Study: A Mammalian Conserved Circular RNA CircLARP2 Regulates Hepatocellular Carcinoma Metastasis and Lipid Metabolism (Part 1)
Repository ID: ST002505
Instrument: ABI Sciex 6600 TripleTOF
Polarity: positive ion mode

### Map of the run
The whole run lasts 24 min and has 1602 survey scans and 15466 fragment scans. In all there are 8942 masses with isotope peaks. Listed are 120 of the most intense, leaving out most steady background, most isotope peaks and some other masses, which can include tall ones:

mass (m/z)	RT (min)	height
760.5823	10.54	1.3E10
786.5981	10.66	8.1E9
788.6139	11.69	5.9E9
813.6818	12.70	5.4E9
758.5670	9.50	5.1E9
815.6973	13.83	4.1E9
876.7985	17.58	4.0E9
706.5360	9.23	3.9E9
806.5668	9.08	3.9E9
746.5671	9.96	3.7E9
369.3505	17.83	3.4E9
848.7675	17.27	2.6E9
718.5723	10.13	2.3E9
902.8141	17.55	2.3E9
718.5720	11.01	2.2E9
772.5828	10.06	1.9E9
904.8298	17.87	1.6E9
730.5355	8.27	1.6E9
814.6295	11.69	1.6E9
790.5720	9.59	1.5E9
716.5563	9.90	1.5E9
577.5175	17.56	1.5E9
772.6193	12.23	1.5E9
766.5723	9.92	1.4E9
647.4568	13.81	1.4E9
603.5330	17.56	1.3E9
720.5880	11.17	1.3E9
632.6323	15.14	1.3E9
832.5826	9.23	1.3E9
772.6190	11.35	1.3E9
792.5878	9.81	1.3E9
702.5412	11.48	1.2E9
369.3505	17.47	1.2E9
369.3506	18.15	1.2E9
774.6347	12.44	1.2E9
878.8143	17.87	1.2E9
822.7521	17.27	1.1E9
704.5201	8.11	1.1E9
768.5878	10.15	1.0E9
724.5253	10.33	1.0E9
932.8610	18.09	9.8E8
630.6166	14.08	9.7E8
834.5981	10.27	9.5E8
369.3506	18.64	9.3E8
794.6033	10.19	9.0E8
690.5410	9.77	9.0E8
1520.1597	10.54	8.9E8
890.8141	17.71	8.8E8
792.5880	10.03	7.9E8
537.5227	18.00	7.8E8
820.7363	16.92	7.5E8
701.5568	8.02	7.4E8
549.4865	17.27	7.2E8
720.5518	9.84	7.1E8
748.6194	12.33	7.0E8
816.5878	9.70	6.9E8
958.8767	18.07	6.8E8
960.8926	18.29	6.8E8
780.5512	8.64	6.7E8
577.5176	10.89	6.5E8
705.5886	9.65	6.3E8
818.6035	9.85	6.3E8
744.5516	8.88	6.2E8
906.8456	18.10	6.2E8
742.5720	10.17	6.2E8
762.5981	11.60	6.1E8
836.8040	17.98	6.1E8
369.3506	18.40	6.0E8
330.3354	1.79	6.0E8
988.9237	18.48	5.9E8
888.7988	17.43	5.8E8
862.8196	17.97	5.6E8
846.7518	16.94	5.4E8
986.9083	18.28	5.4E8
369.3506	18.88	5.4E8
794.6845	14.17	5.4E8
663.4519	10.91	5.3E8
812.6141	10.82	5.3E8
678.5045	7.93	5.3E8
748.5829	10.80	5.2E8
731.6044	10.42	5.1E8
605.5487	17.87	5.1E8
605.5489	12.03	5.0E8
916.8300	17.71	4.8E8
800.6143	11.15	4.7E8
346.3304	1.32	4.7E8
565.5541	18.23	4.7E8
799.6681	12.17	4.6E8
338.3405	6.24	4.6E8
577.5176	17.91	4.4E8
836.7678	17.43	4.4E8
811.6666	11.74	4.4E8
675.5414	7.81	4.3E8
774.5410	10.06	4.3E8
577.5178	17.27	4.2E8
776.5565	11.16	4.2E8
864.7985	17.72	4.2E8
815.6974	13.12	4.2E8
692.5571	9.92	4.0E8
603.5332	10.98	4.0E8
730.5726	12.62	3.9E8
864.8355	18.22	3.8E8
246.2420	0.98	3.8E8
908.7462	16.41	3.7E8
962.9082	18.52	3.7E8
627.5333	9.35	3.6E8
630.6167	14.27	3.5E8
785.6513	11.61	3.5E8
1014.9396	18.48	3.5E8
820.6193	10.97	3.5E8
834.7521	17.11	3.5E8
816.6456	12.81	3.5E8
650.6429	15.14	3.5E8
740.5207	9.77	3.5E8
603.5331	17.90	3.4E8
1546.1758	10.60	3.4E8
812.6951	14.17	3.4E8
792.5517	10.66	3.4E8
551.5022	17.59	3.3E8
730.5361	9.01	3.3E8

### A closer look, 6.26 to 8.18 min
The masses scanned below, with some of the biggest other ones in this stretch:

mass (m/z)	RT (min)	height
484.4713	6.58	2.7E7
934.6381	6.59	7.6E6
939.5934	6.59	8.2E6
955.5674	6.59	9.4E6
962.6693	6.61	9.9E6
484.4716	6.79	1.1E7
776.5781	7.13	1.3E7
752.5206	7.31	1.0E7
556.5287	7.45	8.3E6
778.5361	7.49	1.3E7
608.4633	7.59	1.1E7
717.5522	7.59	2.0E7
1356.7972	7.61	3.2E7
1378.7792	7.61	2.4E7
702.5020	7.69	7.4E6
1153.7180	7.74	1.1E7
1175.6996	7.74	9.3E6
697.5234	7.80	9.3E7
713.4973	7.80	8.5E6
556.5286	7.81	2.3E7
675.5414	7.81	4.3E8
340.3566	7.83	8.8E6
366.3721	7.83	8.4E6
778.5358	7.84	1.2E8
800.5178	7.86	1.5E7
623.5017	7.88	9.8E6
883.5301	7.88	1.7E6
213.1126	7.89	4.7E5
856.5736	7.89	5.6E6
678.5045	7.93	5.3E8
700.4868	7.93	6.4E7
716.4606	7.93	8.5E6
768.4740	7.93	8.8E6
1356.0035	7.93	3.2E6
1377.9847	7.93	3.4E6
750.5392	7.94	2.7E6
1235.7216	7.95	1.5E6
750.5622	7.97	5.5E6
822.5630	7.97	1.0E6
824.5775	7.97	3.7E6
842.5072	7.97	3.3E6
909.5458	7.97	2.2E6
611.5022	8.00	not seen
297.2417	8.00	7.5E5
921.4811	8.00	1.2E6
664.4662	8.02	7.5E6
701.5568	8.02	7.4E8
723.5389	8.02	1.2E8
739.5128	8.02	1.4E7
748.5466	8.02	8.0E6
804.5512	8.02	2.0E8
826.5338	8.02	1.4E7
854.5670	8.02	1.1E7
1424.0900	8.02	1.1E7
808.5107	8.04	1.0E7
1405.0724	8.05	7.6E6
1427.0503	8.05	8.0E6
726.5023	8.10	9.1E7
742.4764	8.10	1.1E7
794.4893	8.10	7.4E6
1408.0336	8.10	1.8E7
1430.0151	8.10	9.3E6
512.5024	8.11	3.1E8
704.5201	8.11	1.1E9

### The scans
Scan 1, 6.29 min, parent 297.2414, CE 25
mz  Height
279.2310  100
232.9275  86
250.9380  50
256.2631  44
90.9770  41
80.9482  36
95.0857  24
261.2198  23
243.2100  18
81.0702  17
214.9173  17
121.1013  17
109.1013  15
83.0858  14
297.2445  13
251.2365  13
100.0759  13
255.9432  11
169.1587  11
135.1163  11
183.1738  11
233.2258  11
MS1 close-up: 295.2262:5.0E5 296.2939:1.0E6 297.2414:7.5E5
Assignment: Composition C18H33O3+; not identified further.

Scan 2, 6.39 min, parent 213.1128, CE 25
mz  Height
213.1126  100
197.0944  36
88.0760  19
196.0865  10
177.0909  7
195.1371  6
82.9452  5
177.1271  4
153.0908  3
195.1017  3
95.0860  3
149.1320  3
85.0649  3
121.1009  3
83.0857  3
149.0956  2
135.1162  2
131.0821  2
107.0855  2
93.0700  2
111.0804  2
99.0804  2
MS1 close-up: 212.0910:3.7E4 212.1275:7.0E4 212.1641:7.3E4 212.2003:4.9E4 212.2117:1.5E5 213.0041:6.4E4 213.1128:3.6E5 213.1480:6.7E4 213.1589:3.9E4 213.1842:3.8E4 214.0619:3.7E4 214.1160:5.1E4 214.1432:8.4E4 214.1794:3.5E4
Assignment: Likely formula C12H12N4 ([M+H]+, ion C12H13N4+).
Chance of each structure for C12H12N4 [M+H]+:
- carbazole-3,6,9-triamine, Nc1ccc2c(c1)c1cc(N)ccc1n2N, p=0.13
- carbazole-2,7,9-triamine, Nc1ccc2c3ccc(N)cc3n(N)c2c1, p=0.10
- 5,10-dihydrophenazine-2,8-diamine, Nc1ccc2c(c1)Nc1cc(N)ccc1N2, p=0.05
- biphenylene-2,3,6,7-tetramine, Nc1cc2c(cc1N)-c1cc(N)c(N)cc1-2, p=0.05
- not listed, p=0.67
Fragment ions:
- 93.0700 C7H9+
- 107.0855 C8H11+
- 196.0865 C12H10N3+ loss of NH3
- 197.0944 C12H11N3+•
- 213.1126 C12H13N4+ (precursor)

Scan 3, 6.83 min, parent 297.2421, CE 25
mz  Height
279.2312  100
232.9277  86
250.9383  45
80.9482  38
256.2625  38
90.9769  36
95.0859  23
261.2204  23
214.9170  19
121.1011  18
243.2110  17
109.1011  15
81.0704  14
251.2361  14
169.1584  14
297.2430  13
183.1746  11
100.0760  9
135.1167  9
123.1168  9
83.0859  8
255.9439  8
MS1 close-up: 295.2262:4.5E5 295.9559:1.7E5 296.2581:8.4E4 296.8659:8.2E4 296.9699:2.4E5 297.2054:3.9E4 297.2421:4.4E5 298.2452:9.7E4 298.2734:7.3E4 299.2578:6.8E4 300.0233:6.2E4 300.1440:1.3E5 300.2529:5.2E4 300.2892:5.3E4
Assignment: Composition C18H33O3+; not identified further. Much of the strong signal is not assigned to this ion.

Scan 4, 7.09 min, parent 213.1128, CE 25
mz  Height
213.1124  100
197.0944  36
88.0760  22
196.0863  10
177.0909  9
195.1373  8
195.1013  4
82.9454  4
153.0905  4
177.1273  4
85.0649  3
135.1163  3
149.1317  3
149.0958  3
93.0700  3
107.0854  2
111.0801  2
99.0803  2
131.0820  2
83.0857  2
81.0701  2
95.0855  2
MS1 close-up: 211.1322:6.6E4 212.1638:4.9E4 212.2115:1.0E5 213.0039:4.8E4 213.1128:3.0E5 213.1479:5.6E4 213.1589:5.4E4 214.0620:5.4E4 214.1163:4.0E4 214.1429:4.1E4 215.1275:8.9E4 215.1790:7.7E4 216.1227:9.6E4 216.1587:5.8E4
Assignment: Likely formula C12H12N4 ([M+H]+, ion C12H13N4+).

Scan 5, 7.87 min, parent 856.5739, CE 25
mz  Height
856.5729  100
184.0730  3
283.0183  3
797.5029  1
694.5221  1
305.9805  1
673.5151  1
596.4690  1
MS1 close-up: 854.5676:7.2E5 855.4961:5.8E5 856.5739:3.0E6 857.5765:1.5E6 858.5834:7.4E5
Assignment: Neutral losses: C3H9N to 797.5029, C6H10O5 to 694.5221.

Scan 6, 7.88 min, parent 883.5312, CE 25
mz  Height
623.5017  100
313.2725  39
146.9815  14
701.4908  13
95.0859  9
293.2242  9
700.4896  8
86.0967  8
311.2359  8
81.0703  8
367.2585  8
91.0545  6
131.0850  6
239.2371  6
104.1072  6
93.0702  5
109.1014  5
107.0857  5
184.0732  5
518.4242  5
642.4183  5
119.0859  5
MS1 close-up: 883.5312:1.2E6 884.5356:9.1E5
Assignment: Probably PI 38:6, C47H79O13P, as [M+H]+.
Fragment ions:
- 81.0703 C6H9+
- 91.0545 C7H7+
- 93.0702 C7H9+
- 95.0859 C7H11+
- 107.0857 C8H11+
- 109.1014 C8H13+
- 119.0859 C9H11+
- 131.0850 C10H11+
- 239.2371 C16H31O+
- 293.2242 C15H34O3P+
- 701.4908 C42H70O6P+

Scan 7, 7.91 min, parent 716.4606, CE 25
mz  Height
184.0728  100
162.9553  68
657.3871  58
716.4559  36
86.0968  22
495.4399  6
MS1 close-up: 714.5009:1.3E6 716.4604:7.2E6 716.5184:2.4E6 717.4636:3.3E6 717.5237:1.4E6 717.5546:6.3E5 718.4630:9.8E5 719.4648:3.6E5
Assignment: Tentatively the lipid PC 28:0 (C36H72NO8P, [M+K]+).
Fragment ions:
- 86.0968 C5H12N+
- 162.9553 C2H5KO4P+
- 495.4399 C31H59O4+
- 716.4559 C36H72KNO8P+ (precursor)

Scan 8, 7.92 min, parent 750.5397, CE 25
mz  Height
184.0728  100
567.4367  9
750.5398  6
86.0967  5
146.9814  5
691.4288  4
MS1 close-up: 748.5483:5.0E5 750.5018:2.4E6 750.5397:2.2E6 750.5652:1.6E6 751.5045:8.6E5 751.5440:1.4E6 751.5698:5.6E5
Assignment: Best ion formula, uncertain: C43H77NO7P+. The spectrum may be mixed.
Fragment ions:
- 86.0967 C5H12N+
- 184.0728 C5H15NO4P+
- 750.5398 C43H77NO7P+ (precursor)

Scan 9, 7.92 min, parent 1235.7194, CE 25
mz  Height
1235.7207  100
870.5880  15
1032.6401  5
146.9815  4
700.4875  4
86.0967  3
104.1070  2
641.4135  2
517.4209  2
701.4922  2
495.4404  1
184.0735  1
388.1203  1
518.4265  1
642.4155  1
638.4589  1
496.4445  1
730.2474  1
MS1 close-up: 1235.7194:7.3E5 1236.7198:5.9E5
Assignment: Low-mass fragments fit 104.1070 C5H14NO+, 86.0967 C5H12N+. Commonly read as 104.1070 (choline), though other structures fit.

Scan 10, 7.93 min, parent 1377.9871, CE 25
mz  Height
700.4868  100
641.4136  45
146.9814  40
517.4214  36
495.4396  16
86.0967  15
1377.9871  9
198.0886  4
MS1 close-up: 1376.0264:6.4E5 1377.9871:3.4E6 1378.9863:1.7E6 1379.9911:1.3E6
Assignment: Elutes with scan 7, and together they fit one molecule, C36H72NO8P, as [M+K]+ there and [2M+Na]+ here. That would make the ion C72H144N2NaO16P2+.

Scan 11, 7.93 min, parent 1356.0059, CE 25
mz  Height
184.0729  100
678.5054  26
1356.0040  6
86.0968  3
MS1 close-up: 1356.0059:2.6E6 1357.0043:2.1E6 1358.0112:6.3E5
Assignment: Elutes with scan 7, and together they fit one molecule, C36H72NO8P, as [M+K]+ there and [2M+H]+ here. That would make the ion C72H145N2O16P2+.
Fragment ions:
- 184.0729 C5H15NO4P+
- 1356.0040 C72H145N2O16P2+ (precursor)

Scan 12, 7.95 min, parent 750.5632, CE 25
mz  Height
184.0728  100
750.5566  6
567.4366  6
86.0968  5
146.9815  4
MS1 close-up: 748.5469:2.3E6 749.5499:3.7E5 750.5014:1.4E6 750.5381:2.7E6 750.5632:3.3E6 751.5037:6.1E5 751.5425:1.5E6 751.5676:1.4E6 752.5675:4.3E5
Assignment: Composition C40H81NO9P+; not identified further. Class: Glycerophospholipids. The spectrum may be mixed.
Fragment ions:
- 86.0968 C5H12N+
- 184.0728 C5H15NO4P+
- 750.5566 C40H81NO9P+ (precursor)

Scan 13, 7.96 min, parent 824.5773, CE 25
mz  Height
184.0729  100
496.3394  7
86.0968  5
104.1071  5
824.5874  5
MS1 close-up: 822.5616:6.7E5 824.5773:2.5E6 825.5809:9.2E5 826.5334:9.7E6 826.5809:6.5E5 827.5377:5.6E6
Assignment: Probably PC 38:5;O, C46H82NO9P, as [M+H]+.
Fragment ions:
- 86.0968 C5H12N+
- 104.1071 C5H14NO+
- 184.0729 C5H15NO4P+
- 496.3394 C24H51NO7P+
- 824.5874 C46H83NO9P+ (precursor)

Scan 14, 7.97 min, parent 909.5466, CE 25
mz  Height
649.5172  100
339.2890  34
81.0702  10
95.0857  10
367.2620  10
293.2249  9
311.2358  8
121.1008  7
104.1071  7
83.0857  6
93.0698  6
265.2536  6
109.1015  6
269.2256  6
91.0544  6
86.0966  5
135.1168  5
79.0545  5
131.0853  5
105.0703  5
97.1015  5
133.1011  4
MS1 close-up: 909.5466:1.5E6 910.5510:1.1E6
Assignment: Likely formula C49H81O13P ([M+H]+, ion C49H82O13P+).
Fragment ions:
- 79.0545 C6H7+
- 81.0702 C6H9+
- 83.0857 C6H11+
- 91.0544 C7H7+
- 93.0698 C7H9+
- 95.0857 C7H11+
- 97.1015 C7H13+
- 105.0703 C8H9+
- 109.1015 C8H13+
- 121.1008 C9H13+
- 131.0853 C10H11+
- 133.1011 C10H13+
- 135.1168 C10H15+
- 265.2536 C18H33O+
- 269.2256 C20H29+
- 293.2249 C15H34O3P+
- 339.2890 C21H39O3+
- 367.2620 C18H40O5P+

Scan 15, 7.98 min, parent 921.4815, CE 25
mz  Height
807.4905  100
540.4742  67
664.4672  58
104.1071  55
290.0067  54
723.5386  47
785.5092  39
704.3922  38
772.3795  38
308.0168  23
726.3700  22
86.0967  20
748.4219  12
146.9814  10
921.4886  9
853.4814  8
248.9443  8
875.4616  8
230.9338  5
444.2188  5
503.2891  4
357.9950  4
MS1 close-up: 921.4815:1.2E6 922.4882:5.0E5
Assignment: Low-mass fragments fit 104.1071 C5H14NO+, 86.0967 C5H12N+. Commonly read as 104.1071 (choline), though other structures fit.

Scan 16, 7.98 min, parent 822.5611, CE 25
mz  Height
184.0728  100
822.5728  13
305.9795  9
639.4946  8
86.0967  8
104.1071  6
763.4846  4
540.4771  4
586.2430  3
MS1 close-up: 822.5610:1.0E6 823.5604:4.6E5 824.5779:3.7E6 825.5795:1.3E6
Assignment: Likely formula C46H80NO9P ([M+H]+, ion C46H81NO9P+). Class: Glycerophospholipids.
Fragment ions:
- 86.0967 C5H12N+
- 104.1071 C5H14NO+
- 184.0728 C5H15NO4P+
- 639.4946 C34H72O8P+
- 822.5728 C46H81NO9P+ (precursor)

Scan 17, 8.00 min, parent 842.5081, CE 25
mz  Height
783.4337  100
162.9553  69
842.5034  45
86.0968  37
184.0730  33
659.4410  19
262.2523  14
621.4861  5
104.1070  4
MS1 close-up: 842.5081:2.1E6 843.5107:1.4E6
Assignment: Best ion formula, uncertain: C46H78KNO8P+. Another ion of the same compound would help confirm this.
Fragment ions:
- 86.0968 C5H12N+
- 104.1070 C5H14NO+
- 162.9553 C2H5KO4P+
- 262.2523 C18H32N+
- 659.4410 C34H69KO7P+
- 842.5034 C46H78KNO8P+ (precursor)

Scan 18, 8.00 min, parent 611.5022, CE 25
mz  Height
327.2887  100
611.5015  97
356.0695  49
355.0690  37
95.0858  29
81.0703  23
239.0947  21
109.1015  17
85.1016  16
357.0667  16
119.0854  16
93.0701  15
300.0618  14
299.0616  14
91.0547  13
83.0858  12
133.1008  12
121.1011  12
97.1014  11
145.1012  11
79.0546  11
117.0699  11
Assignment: Best ion formula, uncertain: C40H67O4+.
Fragment ions:
- 79.0546 C6H7+
- 81.0703 C6H9+
- 83.0858 C6H11+
- 85.1016 C6H13+
- 91.0547 C7H7+
- 93.0701 C7H9+
- 95.0858 C7H11+
- 97.1014 C7H13+
- 109.1015 C8H13+
- 117.0699 C9H9+
- 119.0854 C9H11+
- 121.1011 C9H13+
- 133.1008 C10H13+
- 145.1012 C11H13+
- 327.2887 C20H39O3+
- 611.5015 C40H67O4+ (precursor)

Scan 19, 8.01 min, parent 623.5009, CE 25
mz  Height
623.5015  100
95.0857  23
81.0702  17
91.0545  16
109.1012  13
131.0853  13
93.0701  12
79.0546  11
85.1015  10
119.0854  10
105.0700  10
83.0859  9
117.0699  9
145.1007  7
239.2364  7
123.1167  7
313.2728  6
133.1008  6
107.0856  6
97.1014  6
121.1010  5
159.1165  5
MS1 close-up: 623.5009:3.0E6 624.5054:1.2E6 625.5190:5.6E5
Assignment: Likely formula C41H68O5 ([M+H-H2O]+, ion C41H67O4+). Class: Glycerolipids.
Fragment ions:
- 79.0546 C6H7+
- 81.0702 C6H9+
- 83.0859 C6H11+
- 85.1015 C6H13+
- 91.0545 C7H7+
- 93.0701 C7H9+
- 95.0857 C7H11+
- 97.1014 C7H13+
- 105.0700 C8H9+
- 107.0856 C8H11+
- 109.1012 C8H13+
- 117.0699 C9H9+
- 119.0854 C9H11+
- 121.1010 C9H13+
- 123.1167 C9H15+
- 131.0853 C10H11+
- 133.1008 C10H13+
- 145.1007 C11H13+
- 159.1165 C12H15+
- 239.2364 C16H31O+
- 623.5015 C41H67O4+ (precursor)

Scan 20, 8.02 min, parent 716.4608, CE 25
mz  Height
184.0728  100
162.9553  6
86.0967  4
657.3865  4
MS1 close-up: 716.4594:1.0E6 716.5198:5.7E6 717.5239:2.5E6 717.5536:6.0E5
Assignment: [M+K]+ of PC 28:0, C36H72NO8P. Another ion of the same compound would help confirm this.
Fragment ions:
- 86.0967 C5H12N+
- 162.9553 C2H5KO4P+

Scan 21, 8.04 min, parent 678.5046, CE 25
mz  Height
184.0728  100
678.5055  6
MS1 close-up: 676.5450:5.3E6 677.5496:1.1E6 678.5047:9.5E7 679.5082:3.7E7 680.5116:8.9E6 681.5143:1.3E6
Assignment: Elutes with scan 20, and together they fit one molecule, C36H72NO8P, as [M+K]+ there and [M+H]+ here. That would make the ion C36H73NO8P+.
Fragment ions:
- 184.0728 C5H15NO4P+
- 678.5055 C36H73NO8P+ (precursor)

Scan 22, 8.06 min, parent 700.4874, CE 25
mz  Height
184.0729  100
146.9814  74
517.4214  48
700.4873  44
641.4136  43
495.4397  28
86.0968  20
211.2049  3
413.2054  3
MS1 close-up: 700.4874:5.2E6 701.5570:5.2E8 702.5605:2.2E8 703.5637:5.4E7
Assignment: Elutes with scan 20, and together they fit one molecule, C36H72NO8P, as [M+K]+ there and [M+Na]+ here. That would make the ion C36H72NNaO8P+.
Fragment ions:
- 86.0968 C5H12N+
- 146.9814 C2H5NaO4P+
- 517.4214 C31H58NaO4+
- 641.4136 C33H63NaO8P+ loss of C3H9N
- 700.4873 C36H72NNaO8P+ (precursor)

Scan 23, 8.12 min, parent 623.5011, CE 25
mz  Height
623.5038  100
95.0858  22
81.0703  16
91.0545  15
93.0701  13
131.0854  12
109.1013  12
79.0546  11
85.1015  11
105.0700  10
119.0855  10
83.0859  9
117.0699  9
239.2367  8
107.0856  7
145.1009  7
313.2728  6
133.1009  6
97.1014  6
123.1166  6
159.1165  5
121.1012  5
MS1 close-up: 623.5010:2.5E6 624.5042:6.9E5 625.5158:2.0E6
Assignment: Likely formula C41H68O5 ([M+H-H2O]+, ion C41H67O4+). Class: Glycerolipids.
Fragment ions:
- 79.0546 C6H7+
- 81.0703 C6H9+
- 83.0859 C6H11+
- 85.1015 C6H13+
- 91.0545 C7H7+
- 93.0701 C7H9+
- 95.0858 C7H11+
- 97.1014 C7H13+
- 105.0700 C8H9+
- 107.0856 C8H11+
- 109.1013 C8H13+
- 117.0699 C9H9+
- 119.0855 C9H11+
- 121.1012 C9H13+
- 123.1166 C9H15+
- 131.0854 C10H11+
- 133.1009 C10H13+
- 145.1009 C11H13+
- 159.1165 C12H15+
- 239.2367 C16H31O+
- 623.5038 C41H67O4+ (precursor)

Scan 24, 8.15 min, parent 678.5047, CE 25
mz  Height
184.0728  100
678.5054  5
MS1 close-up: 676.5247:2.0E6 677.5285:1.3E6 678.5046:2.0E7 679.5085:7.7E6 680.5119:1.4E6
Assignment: Comes out with scan 20, and together they fit one molecule, C36H72NO8P, as [M+K]+ there and [M+H]+ here. The ion is then C36H73NO8P+.
Fragment ions:
- 184.0728 C5H15NO4P+
- 678.5054 C36H73NO8P+ (precursor)

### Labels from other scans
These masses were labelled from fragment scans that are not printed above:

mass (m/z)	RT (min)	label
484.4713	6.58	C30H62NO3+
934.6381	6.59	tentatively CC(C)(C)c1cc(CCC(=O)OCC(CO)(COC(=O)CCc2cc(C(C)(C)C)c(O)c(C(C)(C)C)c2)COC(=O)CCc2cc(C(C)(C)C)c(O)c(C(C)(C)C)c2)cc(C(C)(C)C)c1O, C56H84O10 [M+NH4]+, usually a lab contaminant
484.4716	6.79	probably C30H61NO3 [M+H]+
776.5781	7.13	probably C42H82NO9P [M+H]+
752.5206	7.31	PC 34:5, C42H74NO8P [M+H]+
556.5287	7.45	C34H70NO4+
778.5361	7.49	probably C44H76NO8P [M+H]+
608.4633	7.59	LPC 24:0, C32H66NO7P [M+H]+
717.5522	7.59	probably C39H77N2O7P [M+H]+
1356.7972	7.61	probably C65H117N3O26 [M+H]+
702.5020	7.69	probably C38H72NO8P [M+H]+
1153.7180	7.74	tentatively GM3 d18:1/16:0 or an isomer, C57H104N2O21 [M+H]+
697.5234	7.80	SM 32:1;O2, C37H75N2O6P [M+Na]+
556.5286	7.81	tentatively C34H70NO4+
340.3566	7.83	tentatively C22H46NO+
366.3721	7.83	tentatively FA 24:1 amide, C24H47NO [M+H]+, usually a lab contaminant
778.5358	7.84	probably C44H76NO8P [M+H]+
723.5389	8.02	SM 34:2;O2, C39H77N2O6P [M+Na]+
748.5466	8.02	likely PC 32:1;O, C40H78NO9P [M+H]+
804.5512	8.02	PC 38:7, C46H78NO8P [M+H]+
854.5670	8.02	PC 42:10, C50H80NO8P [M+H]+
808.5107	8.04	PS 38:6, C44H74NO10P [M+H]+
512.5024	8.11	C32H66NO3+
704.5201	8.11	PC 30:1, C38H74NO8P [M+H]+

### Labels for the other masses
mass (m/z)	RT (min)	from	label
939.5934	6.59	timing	probably [M+Na]+ of the molecule that gives 934.6381 (C56H84O10), usually a lab contaminant
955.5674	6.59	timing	probably [M+K]+ of the molecule that gives 934.6381 (C56H84O10), usually a lab contaminant
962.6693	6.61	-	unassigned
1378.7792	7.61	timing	probably [M+Na]+ of the molecule that gives 1356.7972 (C65H117N3O26)
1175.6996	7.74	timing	probably [M+Na]+ of the molecule that gives 1153.7180 (tentatively GM3 d18:1/16:0 or an isomer)
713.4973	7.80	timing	probably [M+K]+ of the molecule that gives 697.5234 (SM 32:1;O2)
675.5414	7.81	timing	probably [M+H]+ of the molecule that gives 697.5234 (SM 32:1;O2)
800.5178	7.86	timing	probably [M+Na]+ of the molecule that gives 778.5358 (C44H76NO8P)
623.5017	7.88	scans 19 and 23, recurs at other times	probably C41H68O5 [M+H-H2O]+ (perhaps background, or a peak's tail)
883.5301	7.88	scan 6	likely PI 38:6, C47H79O13P [M+H]+
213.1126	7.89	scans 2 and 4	probably C12H12N4 [M+H]+
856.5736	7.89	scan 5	unassigned
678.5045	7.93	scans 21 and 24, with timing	probably [M+H]+ of the molecule that gives 716.4606 (likely PC 28:0)
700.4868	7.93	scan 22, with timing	probably [M+Na]+ of the molecule that gives 716.4606 (likely PC 28:0)
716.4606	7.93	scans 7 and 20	likely PC 28:0, C36H72NO8P [M+K]+
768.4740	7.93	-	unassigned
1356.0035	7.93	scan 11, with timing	probably [2M+H]+ of the molecule that gives 716.4606 (likely PC 28:0)
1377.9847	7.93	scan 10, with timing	probably [2M+Na]+ of the molecule that gives 716.4606 (likely PC 28:0)
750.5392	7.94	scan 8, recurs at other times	tentatively C43H77NO7P+ (the spectrum may be mixed) (perhaps background, or a peak's tail)
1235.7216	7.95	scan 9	unassigned
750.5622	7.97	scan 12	C40H81NO9P+ (the spectrum may be mixed)
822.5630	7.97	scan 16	probably C46H80NO9P [M+H]+
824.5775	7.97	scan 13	likely PC 38:5;O, C46H82NO9P [M+H]+
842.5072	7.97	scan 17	tentatively C46H78KNO8P+
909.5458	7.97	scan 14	probably C49H81O13P [M+H]+
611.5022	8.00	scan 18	tentatively C40H67O4+ (not in the survey scan, so doubtful)
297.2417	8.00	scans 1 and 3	probably C18H33O3+
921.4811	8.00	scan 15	unassigned
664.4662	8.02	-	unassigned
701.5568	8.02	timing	probably [M+H]+ of the molecule that gives 723.5389 (SM 34:2;O2)
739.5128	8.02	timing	probably [M+K]+ of the molecule that gives 723.5389 (SM 34:2;O2)
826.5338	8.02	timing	probably [M+Na]+ of the molecule that gives 804.5512 (PC 38:7)
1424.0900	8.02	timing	probably [2M+Na]+ of the molecule that gives 723.5389 (SM 34:2;O2)
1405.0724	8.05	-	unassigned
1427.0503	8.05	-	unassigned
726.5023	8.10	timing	probably [M+Na]+ of the molecule that gives 704.5201 (PC 30:1)
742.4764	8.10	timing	probably [M+K]+ of the molecule that gives 704.5201 (PC 30:1)
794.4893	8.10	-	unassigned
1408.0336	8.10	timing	probably [2M+H]+ of the molecule that gives 704.5201 (PC 30:1)
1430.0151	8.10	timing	probably [2M+Na]+ of the molecule that gives 704.5201 (PC 30:1)

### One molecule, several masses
- At 6.59 min, 3 masses probably come from one molecule, tentatively CC(C)(C)c1cc(CCC(=O)OCC(CO)(COC(=O)CCc2cc(C(C)(C)C)c(O)c(C(C)(C)C)c2)COC(=O)CCc2cc(C(C)(C)C)c(O)c(C(C)(C)C)c2)cc(C(C)(C)C)c1O (C56H84O10), usually a lab contaminant: 934.6381 [M+NH4]+, 939.5934 [M+Na]+ and 955.5674 [M+K]+.
- At 7.61 min, 2 masses probably come from one molecule, C65H117N3O26: 1356.7972 [M+H]+ and 1378.7792 [M+Na]+.
- At 7.74 min, 2 masses probably come from one molecule, tentatively GM3 d18:1/16:0 or an isomer (C57H104N2O21): 1153.7180 [M+H]+ and 1175.6996 [M+Na]+.
- At 7.80 min, 3 masses probably come from one molecule, SM 32:1;O2 (C37H75N2O6P): 697.5234 [M+Na]+, 675.5414 [M+H]+ and 713.4973 [M+K]+.
- At 7.84 min, 2 masses probably come from one molecule, C44H76NO8P: 778.5358 [M+H]+ and 800.5178 [M+Na]+.
- At 7.93 min, 5 masses probably come from one molecule, likely PC 28:0 (C36H72NO8P): 716.4606 [M+K]+, 678.5045 [M+H]+, 700.4868 [M+Na]+, 1356.0035 [2M+H]+ and 1377.9847 [2M+Na]+.
- At 8.02 min, 2 masses probably come from one molecule, PC 38:7 (C46H78NO8P): 804.5512 [M+H]+ and 826.5338 [M+Na]+.
- At 8.02 min, 4 masses probably come from one molecule, SM 34:2;O2 (C39H77N2O6P): 723.5389 [M+Na]+, 701.5568 [M+H]+, 739.5128 [M+K]+ and 1424.0900 [2M+Na]+.
- At 8.11 min, 5 masses probably come from one molecule, PC 30:1 (C38H74NO8P): 704.5201 [M+H]+, 726.5023 [M+Na]+, 742.4764 [M+K]+, 1408.0336 [2M+H]+ and 1430.0151 [2M+Na]+.